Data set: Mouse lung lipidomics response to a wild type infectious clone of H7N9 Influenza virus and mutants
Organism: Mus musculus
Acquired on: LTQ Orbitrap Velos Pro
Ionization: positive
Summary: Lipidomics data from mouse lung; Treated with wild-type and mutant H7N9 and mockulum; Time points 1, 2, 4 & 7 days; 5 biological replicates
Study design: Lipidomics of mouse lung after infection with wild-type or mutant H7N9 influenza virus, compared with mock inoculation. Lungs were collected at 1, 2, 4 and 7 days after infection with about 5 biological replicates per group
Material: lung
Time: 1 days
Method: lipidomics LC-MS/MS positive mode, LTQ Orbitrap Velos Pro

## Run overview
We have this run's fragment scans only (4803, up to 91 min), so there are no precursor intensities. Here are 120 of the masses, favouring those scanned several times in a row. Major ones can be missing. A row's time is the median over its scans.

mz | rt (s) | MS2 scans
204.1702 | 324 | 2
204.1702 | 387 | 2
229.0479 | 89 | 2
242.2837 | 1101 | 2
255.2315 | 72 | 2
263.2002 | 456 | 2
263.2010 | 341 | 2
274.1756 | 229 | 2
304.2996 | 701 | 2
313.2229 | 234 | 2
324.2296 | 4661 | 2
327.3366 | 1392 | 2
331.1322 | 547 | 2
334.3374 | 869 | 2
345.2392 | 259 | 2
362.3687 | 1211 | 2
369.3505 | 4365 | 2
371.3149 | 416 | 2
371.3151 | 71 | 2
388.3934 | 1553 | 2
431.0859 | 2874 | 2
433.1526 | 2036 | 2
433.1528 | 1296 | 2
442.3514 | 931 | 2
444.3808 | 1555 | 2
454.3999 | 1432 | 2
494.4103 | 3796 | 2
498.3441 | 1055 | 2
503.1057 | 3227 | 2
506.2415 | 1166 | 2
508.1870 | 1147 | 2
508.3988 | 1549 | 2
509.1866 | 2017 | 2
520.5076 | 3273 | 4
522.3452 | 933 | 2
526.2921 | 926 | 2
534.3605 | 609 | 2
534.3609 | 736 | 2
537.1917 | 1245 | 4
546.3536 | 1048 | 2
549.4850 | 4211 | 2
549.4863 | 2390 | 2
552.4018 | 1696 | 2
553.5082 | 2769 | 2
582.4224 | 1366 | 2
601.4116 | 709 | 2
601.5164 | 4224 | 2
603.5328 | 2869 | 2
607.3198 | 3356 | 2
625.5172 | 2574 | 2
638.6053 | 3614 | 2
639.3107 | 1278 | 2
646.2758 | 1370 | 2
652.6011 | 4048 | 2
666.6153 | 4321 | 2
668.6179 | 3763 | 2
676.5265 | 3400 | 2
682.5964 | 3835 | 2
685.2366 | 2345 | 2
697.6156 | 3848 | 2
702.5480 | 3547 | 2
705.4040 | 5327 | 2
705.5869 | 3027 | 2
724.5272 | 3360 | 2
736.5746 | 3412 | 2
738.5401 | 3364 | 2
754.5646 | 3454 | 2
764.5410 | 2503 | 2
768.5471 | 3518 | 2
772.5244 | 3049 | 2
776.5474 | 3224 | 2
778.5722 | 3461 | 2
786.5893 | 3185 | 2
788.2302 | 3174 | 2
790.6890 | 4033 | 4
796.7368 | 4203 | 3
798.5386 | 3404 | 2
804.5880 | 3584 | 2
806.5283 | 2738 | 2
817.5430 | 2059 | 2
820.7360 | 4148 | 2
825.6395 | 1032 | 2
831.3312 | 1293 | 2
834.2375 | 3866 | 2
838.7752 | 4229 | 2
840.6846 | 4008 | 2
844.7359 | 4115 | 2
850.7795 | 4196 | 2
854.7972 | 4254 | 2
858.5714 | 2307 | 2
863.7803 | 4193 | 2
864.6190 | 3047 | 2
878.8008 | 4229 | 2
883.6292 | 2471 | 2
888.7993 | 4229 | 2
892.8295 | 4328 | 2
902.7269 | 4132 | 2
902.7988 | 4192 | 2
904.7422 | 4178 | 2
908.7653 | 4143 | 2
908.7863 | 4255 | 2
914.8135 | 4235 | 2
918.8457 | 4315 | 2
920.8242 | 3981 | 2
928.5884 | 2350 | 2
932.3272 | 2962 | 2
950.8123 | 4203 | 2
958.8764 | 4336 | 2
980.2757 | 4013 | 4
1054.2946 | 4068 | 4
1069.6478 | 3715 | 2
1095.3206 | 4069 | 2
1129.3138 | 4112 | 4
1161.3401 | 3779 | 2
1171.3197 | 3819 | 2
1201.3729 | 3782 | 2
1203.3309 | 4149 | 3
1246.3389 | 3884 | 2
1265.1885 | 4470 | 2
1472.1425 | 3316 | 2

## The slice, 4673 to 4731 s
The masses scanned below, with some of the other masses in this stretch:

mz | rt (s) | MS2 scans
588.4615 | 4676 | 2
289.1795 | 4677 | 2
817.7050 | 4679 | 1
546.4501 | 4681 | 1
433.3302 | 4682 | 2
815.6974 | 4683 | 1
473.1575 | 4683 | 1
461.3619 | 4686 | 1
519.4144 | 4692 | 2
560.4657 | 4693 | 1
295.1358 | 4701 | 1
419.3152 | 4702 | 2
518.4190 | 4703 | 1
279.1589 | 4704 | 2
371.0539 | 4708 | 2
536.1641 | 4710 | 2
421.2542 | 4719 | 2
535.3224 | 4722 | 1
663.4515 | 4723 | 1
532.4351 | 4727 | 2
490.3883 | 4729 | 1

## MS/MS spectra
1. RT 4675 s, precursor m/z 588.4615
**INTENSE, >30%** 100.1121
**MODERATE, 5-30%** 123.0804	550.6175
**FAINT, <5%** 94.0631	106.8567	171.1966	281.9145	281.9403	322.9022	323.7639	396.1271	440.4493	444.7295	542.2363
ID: By mass alone: 123.0804 C8H11O+, 100.1121 C6H14N+. Ranked ion formulas (unconfirmed): C36H62NO5+, score 0.09.

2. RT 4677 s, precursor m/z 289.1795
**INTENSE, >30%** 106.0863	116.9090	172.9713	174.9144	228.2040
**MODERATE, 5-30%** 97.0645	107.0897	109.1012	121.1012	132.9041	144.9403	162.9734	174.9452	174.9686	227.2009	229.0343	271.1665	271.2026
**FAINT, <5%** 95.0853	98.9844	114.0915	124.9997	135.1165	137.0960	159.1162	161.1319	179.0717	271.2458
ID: Best ion formula, uncertain: C18H25O3+. This spectrum alone may not be enough to confirm it. Some main peaks are unassigned, so the spectrum may be mixed.

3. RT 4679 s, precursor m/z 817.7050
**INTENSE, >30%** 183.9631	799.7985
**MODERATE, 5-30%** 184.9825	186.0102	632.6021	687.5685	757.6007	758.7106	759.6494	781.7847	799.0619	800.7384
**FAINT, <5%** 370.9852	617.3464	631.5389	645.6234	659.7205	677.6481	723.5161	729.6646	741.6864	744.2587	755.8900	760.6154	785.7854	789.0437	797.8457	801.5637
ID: Best ion formula, uncertain: C47H96N2O6P+. The selected precursor is its M+2 isotope peak.

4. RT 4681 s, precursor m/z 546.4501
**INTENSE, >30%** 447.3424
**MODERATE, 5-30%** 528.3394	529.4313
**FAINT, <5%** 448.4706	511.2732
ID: Best ion formula, uncertain: C34H60NO4+. This scan alone may not settle the call.

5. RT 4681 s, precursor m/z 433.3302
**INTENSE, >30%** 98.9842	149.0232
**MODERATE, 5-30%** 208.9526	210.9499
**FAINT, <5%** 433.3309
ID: Best ion formula, uncertain: C27H45O4+. Some main peaks are unassigned, so the spectrum may be mixed.

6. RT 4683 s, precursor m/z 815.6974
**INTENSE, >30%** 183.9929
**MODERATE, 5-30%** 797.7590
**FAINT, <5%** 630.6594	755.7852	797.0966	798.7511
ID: Best ion formula, uncertain: C47H96N2O6P+.

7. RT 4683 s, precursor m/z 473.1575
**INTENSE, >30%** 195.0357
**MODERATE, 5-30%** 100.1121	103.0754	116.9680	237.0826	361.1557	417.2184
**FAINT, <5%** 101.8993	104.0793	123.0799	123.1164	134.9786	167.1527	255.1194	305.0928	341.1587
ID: By mass alone: 103.0754 C5H11O2+, 100.1121 C6H14N+.

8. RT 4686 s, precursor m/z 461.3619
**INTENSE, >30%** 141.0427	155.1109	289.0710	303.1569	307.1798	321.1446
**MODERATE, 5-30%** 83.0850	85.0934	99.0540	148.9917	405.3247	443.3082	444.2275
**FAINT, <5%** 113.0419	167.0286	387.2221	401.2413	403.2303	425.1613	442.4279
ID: Ion formula C29H49O4+; adduct and structure open. This scan alone may not settle the call. Some main peaks are unassigned, so the spectrum may be mixed.

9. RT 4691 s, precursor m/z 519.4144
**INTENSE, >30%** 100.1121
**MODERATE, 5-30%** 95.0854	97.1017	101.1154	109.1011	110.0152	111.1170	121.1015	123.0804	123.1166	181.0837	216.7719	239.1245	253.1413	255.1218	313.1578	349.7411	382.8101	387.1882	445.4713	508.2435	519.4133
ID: By mass alone: 123.1166 C9H15+, 123.0804 C8H11O+, 121.1015 C9H13+, 111.1170 C8H15+, 109.1011 C8H13+, 100.1121 C6H14N+, 97.1017 C7H13+, 95.0854 C7H11+. Ranked ion formulas (unconfirmed): C31H55N2O4+, score 0.28.

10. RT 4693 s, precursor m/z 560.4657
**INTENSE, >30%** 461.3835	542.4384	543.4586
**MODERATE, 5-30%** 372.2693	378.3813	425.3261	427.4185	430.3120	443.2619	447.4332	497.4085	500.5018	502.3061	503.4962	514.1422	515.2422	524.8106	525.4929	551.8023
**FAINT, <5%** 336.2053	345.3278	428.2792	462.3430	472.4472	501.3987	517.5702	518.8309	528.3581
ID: Ion formula C35H62NO4+; adduct and structure open. This scan alone may not settle the call.

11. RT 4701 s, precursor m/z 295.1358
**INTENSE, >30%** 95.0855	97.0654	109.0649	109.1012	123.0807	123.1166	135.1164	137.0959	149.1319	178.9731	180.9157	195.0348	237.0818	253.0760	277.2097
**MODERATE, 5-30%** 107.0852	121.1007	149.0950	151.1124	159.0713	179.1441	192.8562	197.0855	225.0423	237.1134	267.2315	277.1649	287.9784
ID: By mass alone: 151.1124 C10H15O+, 149.1319 C11H17+, 137.0959 C9H13O+, 135.1164 C10H15+, 123.1166 C9H15+, 123.0807 C8H11O+, 121.1007 C9H13+, 109.1012 C8H13+, 109.0649 C7H9O+, 107.0852 C8H11+, 97.0654 C6H9O+, 95.0855 C7H11+.

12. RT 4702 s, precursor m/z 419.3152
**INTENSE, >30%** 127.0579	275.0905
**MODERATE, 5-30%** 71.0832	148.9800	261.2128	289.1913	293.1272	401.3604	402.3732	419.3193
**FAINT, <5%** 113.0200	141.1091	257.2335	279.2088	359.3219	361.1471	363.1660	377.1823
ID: Ion formula C26H43O4+; adduct and structure open. This scan alone may not settle the call. Some main peaks are unassigned, so the spectrum may be mixed.

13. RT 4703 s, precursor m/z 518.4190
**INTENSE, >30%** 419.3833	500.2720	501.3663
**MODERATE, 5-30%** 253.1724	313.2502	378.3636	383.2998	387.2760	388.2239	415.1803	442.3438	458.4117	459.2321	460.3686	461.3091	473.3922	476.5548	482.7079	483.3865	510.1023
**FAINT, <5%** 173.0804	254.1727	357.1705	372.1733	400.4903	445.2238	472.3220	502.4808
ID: Best ion formula, uncertain: C32H56NO4+. Some main peaks are unassigned, so the spectrum may be mixed.

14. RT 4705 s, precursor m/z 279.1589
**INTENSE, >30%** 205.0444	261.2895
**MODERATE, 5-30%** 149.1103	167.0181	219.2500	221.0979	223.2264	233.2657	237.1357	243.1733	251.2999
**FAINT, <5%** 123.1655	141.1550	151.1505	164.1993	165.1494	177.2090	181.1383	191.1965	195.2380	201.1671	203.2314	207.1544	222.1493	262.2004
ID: Ion formula C16H23O4+; adduct and structure open. This scan alone may not settle the call. Some main peaks are unassigned, so the spectrum may be mixed.

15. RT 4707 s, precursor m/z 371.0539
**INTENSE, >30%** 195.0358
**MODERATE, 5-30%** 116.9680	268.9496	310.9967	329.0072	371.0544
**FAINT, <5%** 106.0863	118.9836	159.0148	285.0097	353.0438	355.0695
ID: Reads as metal adduct ion. This scan alone may not settle the call. Estimated probability 0.76.

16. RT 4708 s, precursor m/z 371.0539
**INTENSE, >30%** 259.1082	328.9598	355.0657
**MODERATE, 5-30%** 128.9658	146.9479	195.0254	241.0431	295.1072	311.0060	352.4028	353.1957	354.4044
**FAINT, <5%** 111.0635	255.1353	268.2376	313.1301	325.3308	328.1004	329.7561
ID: Reads as metal adduct ion. This scan alone may not settle the call. Estimated probability 0.74.

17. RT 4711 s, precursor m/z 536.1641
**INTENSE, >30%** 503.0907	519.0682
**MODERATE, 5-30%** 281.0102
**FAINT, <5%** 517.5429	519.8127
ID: Reads as siloxane background ion. This scan alone may not settle the call. Estimated probability 0.93.

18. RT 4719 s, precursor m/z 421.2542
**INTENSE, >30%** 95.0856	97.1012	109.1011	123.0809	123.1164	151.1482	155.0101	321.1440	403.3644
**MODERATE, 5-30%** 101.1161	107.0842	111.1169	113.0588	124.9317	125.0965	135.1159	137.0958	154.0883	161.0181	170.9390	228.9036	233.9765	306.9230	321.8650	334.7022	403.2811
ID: By mass alone: 151.1482 C11H19+, 137.0958 C9H13O+, 125.0965 C8H13O+, 123.1164 C9H15+, 123.0809 C8H11O+, 111.1169 C8H15+, 109.1011 C8H13+, 97.1012 C7H13+, 95.0856 C7H11+.

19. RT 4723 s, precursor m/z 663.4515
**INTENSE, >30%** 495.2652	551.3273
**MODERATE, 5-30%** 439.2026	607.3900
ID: [M+H]+ of C42H63O4P, probably Tris(2,4-di-tert-butylphenyl)phosphate, CC(C)(C)c1ccc(OP(=O)(Oc2ccc(C(C)(C)C)cc2C(C)(C)C)Oc2ccc(C(C)(C)C)cc2C(C)(C)C)c(C(C)(C)C)c1. Estimated probability 0.80. Likely class: Organic phosphoric acids and derivatives.
Structure candidates for C42H63O4P [M+H]+, most likely first: Tris(2,4-di-tert-butylphenyl)phosphate, CC(C)(C)c1ccc(OP(=O)(Oc2ccc(C(C)(C)C)cc2C(C)(C)C)Oc2ccc(C(C)(C)C)cc2C(C)(C)C)c(C(C)(C)C)c1, p=80%; tris(3,5-ditert-butylphenyl) phosphate, CC(C)(C)c1cc(OP(=O)(Oc2cc(C(C)(C)C)cc(C(C)(C)C)c2)Oc2cc(C(C)(C)C)cc(C(C)(C)C)c2)cc(C(C)(C)C)c1, p=4%; none of these, p=16%
Peaks: 439.2026 = C26H32O4P+; 495.2652 = C30H40O4P+; 551.3273 = C34H48O4P+; 607.3900 = C38H56O4P+

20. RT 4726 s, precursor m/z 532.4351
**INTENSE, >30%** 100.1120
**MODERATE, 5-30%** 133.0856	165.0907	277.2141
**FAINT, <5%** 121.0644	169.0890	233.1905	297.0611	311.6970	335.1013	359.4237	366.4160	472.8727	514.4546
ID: Ranked ion formulas (unconfirmed): C33H58NO4+, score 0.83. Assuming C33H58NO4+: fragments: 233.1905 C16H25O+, 165.0907 C10H13O2+, 100.1120 C6H14N+.

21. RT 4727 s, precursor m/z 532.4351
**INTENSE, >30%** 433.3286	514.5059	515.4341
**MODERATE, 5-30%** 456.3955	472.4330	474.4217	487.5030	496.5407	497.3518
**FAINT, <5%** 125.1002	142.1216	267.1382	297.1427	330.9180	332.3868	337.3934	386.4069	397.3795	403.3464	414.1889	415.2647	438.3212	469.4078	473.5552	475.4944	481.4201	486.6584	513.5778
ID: Best ion formula, uncertain: C33H58NO4+.

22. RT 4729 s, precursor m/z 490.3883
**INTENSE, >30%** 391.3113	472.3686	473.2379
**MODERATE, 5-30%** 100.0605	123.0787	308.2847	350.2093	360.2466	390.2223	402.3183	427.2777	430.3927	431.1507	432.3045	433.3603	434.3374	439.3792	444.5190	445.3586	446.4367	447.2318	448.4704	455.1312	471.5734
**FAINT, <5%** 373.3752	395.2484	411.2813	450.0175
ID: Best ion formula, uncertain: C30H52NO4+. This scan alone may not settle the call.

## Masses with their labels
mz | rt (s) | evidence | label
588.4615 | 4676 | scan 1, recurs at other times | unknown (perhaps background, or a peak's tail)
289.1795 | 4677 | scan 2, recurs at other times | tentatively C18H25O3+ (the spectrum may be mixed) (perhaps background, or a peak's tail)
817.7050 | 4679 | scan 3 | perhaps an isotope peak of C47H96N2O6P+
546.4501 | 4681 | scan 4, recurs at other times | tentatively C34H60NO4+ (perhaps background, or a peak's tail)
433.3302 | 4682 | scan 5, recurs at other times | tentatively C27H45O4+ (the spectrum may be mixed) (perhaps background, or a peak's tail)
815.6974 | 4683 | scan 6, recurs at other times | tentatively C47H96N2O6P+ (perhaps background, or a peak's tail)
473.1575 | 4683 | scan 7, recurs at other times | unknown (perhaps background, or a peak's tail)
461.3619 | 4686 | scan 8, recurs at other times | probably C29H49O4+ (the spectrum may be mixed) (perhaps background, or a peak's tail)
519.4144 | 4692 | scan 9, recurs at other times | unknown (perhaps background, or a peak's tail)
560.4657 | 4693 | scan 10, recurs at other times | probably C35H62NO4+ (perhaps background, or a peak's tail)
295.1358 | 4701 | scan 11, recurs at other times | unknown (perhaps background, or a peak's tail)
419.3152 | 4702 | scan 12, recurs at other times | probably C26H43O4+ (the spectrum may be mixed) (perhaps background, or a peak's tail)
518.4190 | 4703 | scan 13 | tentatively C32H56NO4+ (the spectrum may be mixed)
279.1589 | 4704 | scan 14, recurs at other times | probably C16H23O4+ (the spectrum may be mixed) (perhaps background, or a peak's tail)
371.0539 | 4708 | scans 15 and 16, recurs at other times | probably a metal adduct ion (perhaps background, or a peak's tail)
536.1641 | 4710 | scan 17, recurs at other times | probably a siloxane background ion (perhaps background, or a peak's tail)
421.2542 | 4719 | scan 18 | unknown
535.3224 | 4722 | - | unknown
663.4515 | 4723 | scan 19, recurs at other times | likely Tris(2,4-di-tert-butylphenyl)phosphate, C42H63O4P [M+H]+, usually a lab contaminant (perhaps background, or a peak's tail)
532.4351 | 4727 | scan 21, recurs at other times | tentatively C33H58NO4+ (perhaps background, or a peak's tail)
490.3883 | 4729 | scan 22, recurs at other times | tentatively C30H52NO4+ (perhaps background, or a peak's tail)